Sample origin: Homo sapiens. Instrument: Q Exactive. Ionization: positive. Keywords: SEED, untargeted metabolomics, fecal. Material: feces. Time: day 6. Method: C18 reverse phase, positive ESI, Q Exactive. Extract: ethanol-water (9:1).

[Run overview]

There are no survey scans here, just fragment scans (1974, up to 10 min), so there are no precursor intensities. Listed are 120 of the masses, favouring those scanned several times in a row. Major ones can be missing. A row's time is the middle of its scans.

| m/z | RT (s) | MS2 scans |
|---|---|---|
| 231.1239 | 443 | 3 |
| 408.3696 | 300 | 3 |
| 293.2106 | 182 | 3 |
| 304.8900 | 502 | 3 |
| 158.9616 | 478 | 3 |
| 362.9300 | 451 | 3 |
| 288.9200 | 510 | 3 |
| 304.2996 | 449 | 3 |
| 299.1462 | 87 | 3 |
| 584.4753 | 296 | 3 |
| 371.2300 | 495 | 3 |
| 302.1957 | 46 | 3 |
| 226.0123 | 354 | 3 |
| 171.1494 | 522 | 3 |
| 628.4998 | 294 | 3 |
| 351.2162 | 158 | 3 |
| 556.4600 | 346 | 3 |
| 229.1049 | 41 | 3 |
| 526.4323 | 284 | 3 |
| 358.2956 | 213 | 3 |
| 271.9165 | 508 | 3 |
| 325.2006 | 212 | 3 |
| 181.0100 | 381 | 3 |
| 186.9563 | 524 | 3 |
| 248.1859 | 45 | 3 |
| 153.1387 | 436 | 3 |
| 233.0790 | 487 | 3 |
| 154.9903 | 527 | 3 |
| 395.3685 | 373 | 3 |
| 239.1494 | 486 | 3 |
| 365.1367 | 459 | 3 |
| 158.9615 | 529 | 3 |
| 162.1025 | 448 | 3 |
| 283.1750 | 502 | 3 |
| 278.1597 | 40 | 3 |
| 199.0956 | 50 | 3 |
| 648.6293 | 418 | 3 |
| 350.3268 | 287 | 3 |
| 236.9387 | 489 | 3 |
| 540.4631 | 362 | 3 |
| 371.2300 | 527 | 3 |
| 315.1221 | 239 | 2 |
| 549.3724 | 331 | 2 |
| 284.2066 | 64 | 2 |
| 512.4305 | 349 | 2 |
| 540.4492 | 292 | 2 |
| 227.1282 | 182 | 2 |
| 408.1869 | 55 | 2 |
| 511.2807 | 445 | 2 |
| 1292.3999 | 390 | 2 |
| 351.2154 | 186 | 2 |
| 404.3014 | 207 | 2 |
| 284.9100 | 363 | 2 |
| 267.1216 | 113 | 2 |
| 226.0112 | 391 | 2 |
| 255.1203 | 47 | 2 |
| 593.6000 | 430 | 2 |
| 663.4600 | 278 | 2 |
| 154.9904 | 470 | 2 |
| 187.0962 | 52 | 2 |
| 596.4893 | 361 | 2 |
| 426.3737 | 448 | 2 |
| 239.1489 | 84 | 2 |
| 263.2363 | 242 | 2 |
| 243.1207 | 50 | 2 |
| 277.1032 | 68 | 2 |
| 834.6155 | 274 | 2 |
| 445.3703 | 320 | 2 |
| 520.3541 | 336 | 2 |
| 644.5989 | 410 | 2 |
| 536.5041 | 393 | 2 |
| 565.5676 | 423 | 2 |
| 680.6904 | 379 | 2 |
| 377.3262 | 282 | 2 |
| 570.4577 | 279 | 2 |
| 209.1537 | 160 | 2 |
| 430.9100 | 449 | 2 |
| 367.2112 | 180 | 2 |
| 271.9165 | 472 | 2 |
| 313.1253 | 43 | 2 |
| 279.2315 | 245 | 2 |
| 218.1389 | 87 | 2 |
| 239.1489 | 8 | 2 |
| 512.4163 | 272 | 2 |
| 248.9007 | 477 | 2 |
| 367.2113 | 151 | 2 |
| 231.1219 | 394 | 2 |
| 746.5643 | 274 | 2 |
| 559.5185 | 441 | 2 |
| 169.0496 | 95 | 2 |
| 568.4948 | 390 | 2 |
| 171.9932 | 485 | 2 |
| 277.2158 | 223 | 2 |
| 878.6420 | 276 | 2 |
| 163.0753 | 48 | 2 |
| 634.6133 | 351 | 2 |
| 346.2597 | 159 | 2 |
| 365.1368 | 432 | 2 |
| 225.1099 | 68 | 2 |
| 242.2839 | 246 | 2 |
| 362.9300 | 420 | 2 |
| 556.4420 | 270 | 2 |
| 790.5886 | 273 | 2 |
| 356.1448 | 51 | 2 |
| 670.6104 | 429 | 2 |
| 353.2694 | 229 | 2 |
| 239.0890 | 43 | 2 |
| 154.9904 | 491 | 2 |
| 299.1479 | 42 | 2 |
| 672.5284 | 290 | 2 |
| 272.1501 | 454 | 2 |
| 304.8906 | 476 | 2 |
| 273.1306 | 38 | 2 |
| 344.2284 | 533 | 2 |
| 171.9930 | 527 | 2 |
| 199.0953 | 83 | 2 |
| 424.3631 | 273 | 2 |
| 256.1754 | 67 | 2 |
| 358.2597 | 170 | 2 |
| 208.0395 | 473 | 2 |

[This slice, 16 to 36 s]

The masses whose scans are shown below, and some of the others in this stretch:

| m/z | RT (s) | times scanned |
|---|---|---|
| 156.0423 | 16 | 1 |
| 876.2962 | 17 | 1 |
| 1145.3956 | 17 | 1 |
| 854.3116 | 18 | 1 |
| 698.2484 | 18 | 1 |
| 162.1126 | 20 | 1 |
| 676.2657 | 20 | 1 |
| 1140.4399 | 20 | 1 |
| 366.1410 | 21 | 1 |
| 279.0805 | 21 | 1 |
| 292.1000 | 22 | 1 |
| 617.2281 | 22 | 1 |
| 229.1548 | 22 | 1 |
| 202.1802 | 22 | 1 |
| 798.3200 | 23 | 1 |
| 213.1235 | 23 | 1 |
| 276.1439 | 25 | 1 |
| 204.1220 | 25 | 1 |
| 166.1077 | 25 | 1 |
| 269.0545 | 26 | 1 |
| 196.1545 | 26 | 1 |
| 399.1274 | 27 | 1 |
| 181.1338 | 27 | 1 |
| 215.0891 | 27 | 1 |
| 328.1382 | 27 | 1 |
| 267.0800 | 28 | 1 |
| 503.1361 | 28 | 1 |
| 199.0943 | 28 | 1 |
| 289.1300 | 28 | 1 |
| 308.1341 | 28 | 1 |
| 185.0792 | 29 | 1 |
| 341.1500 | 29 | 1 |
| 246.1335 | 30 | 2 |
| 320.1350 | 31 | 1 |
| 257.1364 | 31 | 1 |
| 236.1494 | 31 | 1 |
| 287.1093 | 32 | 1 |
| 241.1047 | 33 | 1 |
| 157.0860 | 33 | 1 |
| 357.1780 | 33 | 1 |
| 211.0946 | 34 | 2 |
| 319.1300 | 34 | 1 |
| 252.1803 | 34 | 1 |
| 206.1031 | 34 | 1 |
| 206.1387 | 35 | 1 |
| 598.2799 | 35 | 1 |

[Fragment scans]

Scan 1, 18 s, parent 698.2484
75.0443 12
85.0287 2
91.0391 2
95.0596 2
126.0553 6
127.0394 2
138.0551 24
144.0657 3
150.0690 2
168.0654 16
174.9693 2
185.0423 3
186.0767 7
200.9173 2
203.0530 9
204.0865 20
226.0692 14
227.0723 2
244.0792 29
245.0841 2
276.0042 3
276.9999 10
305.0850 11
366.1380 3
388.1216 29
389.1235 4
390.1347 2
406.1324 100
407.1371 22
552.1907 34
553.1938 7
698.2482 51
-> Fragment formulas: 244.0792 C8H15NNaO6+, 204.0865 C8H14NO5+, 168.0654 C8H10NO3+, 138.0551 C7H8NO2+. Glycan Le-Y Tetra, CC(=O)NC1C(O)OC(CO)C(OC2OC(CO)C(O)C(O)C2OC2OC(C)C(O)C(O)C2O)C1OC1OC(C)C(O)C(O)C1O or a close isomer (C26H45NO19, [M+Na]+). Estimated probability 0.94. Likely class: Organooxygen compounds.

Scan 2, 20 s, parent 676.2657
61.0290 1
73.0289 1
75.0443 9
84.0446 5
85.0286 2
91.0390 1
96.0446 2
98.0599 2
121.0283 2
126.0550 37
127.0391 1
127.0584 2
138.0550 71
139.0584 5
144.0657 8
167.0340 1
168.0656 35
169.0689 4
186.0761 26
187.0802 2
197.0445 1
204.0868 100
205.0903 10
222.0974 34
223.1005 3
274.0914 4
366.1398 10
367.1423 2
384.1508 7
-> Elutes with scan 1, and the two masses fit one molecule, C26H45NO19, as [M+Na]+ there and [M+H]+ here. That would make the ion C26H46NO19+.

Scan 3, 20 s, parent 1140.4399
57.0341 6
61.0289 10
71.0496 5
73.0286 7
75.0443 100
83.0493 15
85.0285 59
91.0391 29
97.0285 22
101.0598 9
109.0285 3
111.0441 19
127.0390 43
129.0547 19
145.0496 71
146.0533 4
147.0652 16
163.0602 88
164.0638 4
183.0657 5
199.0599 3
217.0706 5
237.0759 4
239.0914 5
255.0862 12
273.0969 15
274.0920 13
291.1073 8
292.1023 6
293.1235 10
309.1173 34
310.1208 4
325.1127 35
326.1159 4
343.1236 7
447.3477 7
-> By mass alone: 91.0391 C3H7O3+, 85.0285 C4H5O2+, 75.0443 C3H7O2+, 73.0286 C3H5O2+, 61.0289 C2H5O2+.

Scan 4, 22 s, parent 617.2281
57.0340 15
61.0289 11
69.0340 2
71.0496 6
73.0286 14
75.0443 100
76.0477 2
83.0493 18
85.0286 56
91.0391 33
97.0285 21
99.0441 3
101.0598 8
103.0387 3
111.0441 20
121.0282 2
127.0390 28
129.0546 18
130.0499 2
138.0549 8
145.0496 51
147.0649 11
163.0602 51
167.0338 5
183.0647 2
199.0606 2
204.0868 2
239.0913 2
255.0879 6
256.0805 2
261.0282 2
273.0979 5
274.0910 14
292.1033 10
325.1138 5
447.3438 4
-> Assigned ions: 163.0602 C6H11O5+, 145.0496 C6H9O4+, 85.0286 C4H5O2+, 75.0443 C3H7O2+. Tentatively difucosyllactose, CC1OC(OC2C(OC3C(CO)OC(O)C(O)C3OC3OC(C)C(O)C(O)C3O)OC(CO)C(O)C2O)C(O)C(O)C1O or a related isomer (C24H42O19, [M+H-H2O]+). Estimated probability 0.51.

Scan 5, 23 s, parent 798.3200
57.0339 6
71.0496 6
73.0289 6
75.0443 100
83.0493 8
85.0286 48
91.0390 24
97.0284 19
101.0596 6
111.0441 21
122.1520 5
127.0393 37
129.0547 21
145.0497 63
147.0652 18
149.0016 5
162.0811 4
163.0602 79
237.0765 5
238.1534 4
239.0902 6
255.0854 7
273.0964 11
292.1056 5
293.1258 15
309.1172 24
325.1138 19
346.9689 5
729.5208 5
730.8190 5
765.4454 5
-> By mass alone: 127.0393 C6H7O3+, 91.0390 C3H7O3+, 85.0286 C4H5O2+, 75.0443 C3H7O2+, 73.0289 C3H5O2+.

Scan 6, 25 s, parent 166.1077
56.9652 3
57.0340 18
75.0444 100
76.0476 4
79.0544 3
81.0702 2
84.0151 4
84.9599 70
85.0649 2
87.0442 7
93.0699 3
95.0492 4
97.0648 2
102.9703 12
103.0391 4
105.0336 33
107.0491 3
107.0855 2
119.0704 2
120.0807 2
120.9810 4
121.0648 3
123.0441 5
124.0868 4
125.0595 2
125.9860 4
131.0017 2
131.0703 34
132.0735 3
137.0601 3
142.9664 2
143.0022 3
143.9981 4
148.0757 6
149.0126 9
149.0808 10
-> Assigned ions: 131.0703 C6H11O3+, 75.0444 C3H7O2+, 57.0340 C3H5O+. Ion formula C6H16NO4+; adduct and structure open. Estimated probability 0.97.

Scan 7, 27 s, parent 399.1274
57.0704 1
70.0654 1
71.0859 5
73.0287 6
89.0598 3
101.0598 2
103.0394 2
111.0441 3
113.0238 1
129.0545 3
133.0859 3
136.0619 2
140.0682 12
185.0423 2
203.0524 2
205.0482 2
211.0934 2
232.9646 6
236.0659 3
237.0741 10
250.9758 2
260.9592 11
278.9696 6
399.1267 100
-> Mass differences fit C6H10O5 to 237.0741. By mass alone: 113.0238 C5H5O3+, 103.0394 C4H7O3+, 89.0598 C4H9O2+, 73.0287 C3H5O2+, 71.0859 C5H11+.

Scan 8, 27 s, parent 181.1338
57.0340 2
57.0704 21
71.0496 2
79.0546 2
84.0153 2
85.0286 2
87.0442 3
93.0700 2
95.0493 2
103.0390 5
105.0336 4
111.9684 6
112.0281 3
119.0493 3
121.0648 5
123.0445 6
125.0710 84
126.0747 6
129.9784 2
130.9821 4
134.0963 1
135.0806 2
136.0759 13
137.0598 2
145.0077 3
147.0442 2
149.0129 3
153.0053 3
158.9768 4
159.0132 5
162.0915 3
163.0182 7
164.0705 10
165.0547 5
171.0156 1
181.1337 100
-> Mass differences fit C2H7N to 136.0759, C4H8 to 125.0710. Peaks explained: 136.0759 C8H10NO+, 125.0710 C6H9N2O+, 121.0648 C8H9O+, 57.0704 C4H9+. Likely formula C10H16N2O ([M+H]+, ion C10H17N2O+). Estimated probability 0.76.

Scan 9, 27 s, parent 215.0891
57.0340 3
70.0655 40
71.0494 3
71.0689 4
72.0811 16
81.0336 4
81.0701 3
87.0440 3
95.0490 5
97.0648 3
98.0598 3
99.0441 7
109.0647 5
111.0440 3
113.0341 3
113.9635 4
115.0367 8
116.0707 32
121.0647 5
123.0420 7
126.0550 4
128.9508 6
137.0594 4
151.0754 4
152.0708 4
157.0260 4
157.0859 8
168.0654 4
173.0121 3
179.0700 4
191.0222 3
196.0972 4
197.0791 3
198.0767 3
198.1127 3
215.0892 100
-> By mass alone: 87.0440 C4H7O2+, 72.0811 C4H10N+, 70.0655 C4H8N+, 57.0340 C3H5O+.

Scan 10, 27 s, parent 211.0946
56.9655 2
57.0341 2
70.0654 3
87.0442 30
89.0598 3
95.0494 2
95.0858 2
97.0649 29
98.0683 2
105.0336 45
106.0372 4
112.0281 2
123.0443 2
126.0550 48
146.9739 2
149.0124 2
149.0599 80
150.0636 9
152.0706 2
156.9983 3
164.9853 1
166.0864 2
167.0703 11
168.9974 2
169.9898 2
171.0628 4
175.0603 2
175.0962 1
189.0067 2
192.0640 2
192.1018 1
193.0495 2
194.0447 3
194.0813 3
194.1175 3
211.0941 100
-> Ion formula C9H16NaO4+; adduct and structure open. Another ion of the same compound would help confirm this.

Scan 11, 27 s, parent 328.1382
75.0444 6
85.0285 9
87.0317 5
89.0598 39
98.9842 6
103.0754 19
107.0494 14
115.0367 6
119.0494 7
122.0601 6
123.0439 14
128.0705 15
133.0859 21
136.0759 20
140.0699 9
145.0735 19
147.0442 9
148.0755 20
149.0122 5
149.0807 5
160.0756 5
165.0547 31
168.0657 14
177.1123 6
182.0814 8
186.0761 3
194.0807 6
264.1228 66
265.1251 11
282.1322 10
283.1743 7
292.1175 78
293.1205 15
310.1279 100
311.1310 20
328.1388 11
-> Fragment formulas: 310.1279 C15H20NO6+, 292.1175 C15H18NO5+, 264.1228 C14H18NO4+, 165.0547 C9H9O3+, 133.0859 C6H13O3+, 89.0598 C4H9O2+. Likely formula C15H21NO7 ([M+H]+, ion C15H22NO7+). Estimated probability 0.98.

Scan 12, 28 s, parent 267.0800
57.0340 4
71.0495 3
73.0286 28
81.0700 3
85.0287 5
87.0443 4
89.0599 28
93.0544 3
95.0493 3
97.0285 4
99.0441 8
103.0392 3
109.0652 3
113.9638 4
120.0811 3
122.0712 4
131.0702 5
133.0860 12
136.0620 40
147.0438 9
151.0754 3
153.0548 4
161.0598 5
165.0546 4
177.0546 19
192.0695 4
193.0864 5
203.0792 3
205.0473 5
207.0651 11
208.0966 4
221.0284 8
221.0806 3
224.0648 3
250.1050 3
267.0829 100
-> By mass alone: 89.0599 C4H9O2+, 87.0443 C4H7O2+, 85.0287 C4H5O2+, 73.0286 C3H5O2+, 57.0340 C3H5O+.

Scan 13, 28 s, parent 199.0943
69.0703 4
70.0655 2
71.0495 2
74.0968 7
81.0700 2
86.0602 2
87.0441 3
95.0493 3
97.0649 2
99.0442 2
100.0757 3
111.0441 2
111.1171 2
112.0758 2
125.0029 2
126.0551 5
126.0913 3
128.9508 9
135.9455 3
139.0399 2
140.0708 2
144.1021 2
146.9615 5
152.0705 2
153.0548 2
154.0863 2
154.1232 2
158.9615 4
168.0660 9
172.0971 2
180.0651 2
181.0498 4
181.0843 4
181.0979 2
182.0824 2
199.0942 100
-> Mass differences fit H2O to 181.0843. By mass alone: 168.0660 C8H10NO3+, 139.0399 C7H7O3+, 87.0441 C4H7O2+, 70.0655 C4H8N+, 69.0703 C5H9+.

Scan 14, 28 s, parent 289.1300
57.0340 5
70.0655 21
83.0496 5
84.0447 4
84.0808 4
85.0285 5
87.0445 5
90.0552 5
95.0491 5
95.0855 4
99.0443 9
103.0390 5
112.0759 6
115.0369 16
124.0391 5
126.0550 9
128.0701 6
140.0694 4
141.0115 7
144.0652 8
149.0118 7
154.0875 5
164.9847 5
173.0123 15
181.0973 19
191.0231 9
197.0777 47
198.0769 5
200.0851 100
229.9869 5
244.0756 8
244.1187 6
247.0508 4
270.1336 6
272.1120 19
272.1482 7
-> By mass alone: 144.0652 C6H10NO3+, 83.0496 C5H7O+, 70.0655 C4H8N+, 57.0340 C3H5O+.

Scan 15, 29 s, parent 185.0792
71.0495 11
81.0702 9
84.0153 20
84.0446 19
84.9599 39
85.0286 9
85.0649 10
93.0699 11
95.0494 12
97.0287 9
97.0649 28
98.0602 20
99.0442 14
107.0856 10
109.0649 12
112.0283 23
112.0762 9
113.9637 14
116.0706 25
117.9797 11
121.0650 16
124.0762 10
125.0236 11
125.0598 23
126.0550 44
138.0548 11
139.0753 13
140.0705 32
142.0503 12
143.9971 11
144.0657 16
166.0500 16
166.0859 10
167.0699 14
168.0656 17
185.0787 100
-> Mass differences fit H2O to 167.0699. Tentative composition C7H14NaO4+. This spectrum alone may not be enough to confirm it. Some main peaks are unassigned, so the spectrum may be mixed.

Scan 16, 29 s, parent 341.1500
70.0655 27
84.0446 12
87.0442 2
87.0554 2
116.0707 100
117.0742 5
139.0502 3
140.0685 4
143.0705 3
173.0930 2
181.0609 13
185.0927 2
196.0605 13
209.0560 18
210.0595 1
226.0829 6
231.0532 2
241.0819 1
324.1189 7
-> Candidate ion formulas, none certain: C19H21N2O4+ 0.80. If right, neutral C19H20N2O4, [M+H]+. Assuming C19H21N2O4+: assigned ions: 209.0560 C9H9N2O4+, 116.0707 C5H10NO2+, 70.0655 C4H8N+.

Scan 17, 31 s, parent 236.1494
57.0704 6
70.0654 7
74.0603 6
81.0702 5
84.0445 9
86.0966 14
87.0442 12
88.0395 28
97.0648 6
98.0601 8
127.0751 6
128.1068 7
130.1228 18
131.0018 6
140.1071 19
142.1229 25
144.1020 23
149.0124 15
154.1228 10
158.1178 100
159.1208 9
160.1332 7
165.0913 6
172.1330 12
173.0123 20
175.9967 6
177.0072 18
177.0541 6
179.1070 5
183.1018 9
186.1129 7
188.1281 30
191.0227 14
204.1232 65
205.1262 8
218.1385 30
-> Peaks explained: 218.1385 C10H20NO4+, 204.1232 C9H18NO4+, 188.1281 C9H18NO3+, 158.1178 C8H16NO2+, 142.1229 C8H16NO+, 88.0395 C3H6NO2+. Likely formula C10H21NO5 ([M+H]+, ion C10H22NO5+). Estimated probability 0.94.
Possible structures for C10H21NO5 [M+H]+ (probability): CC(C)CC(NCC(O)C(O)CO)C(=O)O (0.15); CCC(C)C(NCC(O)C(O)CO)C(=O)O (0.04); 2-(butylamino)-3,4,5,6-tetrahydroxyhexanal, CCCCNC(C=O)C(O)C(O)C(O)CO (0.04); not listed (0.77)

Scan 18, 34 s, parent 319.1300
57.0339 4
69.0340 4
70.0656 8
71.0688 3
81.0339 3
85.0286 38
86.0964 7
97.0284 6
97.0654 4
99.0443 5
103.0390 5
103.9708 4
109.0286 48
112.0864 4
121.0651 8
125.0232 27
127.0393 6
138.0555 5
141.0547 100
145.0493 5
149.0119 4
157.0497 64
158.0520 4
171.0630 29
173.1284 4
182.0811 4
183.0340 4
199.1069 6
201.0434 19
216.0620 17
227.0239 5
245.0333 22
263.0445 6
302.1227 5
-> By mass alone: 103.0390 C4H7O3+, 86.0964 C5H12N+, 85.0286 C4H5O2+, 70.0656 C4H8N+.

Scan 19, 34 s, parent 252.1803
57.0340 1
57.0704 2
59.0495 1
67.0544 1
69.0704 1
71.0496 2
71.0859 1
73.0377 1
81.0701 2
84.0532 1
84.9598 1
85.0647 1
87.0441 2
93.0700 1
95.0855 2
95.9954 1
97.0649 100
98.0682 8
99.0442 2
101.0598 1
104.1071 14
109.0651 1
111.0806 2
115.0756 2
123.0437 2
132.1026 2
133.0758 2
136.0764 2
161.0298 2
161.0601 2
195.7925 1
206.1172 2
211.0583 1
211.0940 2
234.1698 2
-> Likely formula C11H22O5 ([M+NH4]+, ion C11H26NO5+). Estimated probability 0.94.

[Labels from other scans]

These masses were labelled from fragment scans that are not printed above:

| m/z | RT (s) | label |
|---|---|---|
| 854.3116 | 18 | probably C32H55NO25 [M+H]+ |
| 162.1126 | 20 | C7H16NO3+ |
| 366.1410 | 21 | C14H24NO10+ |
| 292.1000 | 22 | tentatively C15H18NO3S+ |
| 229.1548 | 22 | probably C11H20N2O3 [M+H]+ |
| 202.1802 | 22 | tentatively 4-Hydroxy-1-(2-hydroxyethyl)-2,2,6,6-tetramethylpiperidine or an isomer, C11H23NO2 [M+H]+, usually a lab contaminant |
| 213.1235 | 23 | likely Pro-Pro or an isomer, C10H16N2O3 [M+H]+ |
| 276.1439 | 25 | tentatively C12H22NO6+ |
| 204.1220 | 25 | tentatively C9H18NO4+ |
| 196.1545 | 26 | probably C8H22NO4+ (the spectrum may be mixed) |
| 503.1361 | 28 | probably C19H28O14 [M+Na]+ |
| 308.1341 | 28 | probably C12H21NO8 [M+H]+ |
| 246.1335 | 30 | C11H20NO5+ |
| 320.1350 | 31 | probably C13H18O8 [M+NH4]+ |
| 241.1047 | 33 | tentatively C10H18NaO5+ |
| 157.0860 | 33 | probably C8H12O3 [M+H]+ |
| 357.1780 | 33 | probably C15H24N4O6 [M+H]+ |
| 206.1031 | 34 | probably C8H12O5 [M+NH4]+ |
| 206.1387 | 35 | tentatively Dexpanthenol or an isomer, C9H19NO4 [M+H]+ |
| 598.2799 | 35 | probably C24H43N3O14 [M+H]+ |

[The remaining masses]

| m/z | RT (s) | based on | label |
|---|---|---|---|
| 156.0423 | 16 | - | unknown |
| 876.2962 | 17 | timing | probably [M+Na]+ of the molecule that gives 854.3116 (C32H55NO25) |
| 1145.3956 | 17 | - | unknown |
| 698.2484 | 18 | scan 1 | Glycan Le-Y Tetra or an isomer, C26H45NO19 [M+Na]+ |
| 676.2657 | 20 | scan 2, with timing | probably [M+H]+ of the molecule that gives 698.2484 (Glycan Le-Y Tetra or an isomer) |
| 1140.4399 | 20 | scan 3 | unknown |
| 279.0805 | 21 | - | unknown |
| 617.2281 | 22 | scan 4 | tentatively difucosyllactose or an isomer, C24H42O19 [M+H-H2O]+ |
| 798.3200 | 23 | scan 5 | unknown |
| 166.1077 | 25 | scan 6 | C6H16NO4+ |
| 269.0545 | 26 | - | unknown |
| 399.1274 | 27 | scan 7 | unknown |
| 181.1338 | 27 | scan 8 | probably C10H16N2O [M+H]+ |
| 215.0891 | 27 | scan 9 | unknown |
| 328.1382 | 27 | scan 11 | probably C15H21NO7 [M+H]+ |
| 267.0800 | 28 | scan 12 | unknown |
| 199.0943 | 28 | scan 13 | unknown |
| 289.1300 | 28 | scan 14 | unknown |
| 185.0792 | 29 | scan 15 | tentatively C7H14NaO4+ (the spectrum may be mixed) |
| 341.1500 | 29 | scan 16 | unknown |
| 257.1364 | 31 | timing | probably [M+Na]+ of the molecule that gives 252.1803 (C11H22O5) |
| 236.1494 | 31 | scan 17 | probably C10H21NO5 [M+H]+ |
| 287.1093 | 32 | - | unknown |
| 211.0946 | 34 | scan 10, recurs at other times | probably C9H16NaO4+ (perhaps background, or a peak's tail) |
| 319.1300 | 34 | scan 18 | unknown |
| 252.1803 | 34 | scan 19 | probably C11H22O5 [M+NH4]+ |

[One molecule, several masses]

- At 18 s, 2 masses probably come from one molecule, C32H55NO25: 854.3116 [M+H]+ and 876.2962 [M+Na]+.
- At 18 s, 2 masses probably come from one molecule, Glycan Le-Y Tetra or an isomer (C26H45NO19): 698.2484 [M+Na]+ and 676.2657 [M+H]+.
- At 34 s, 2 masses probably come from one molecule, C11H22O5: 252.1803 [M+NH4]+ and 257.1364 [M+Na]+.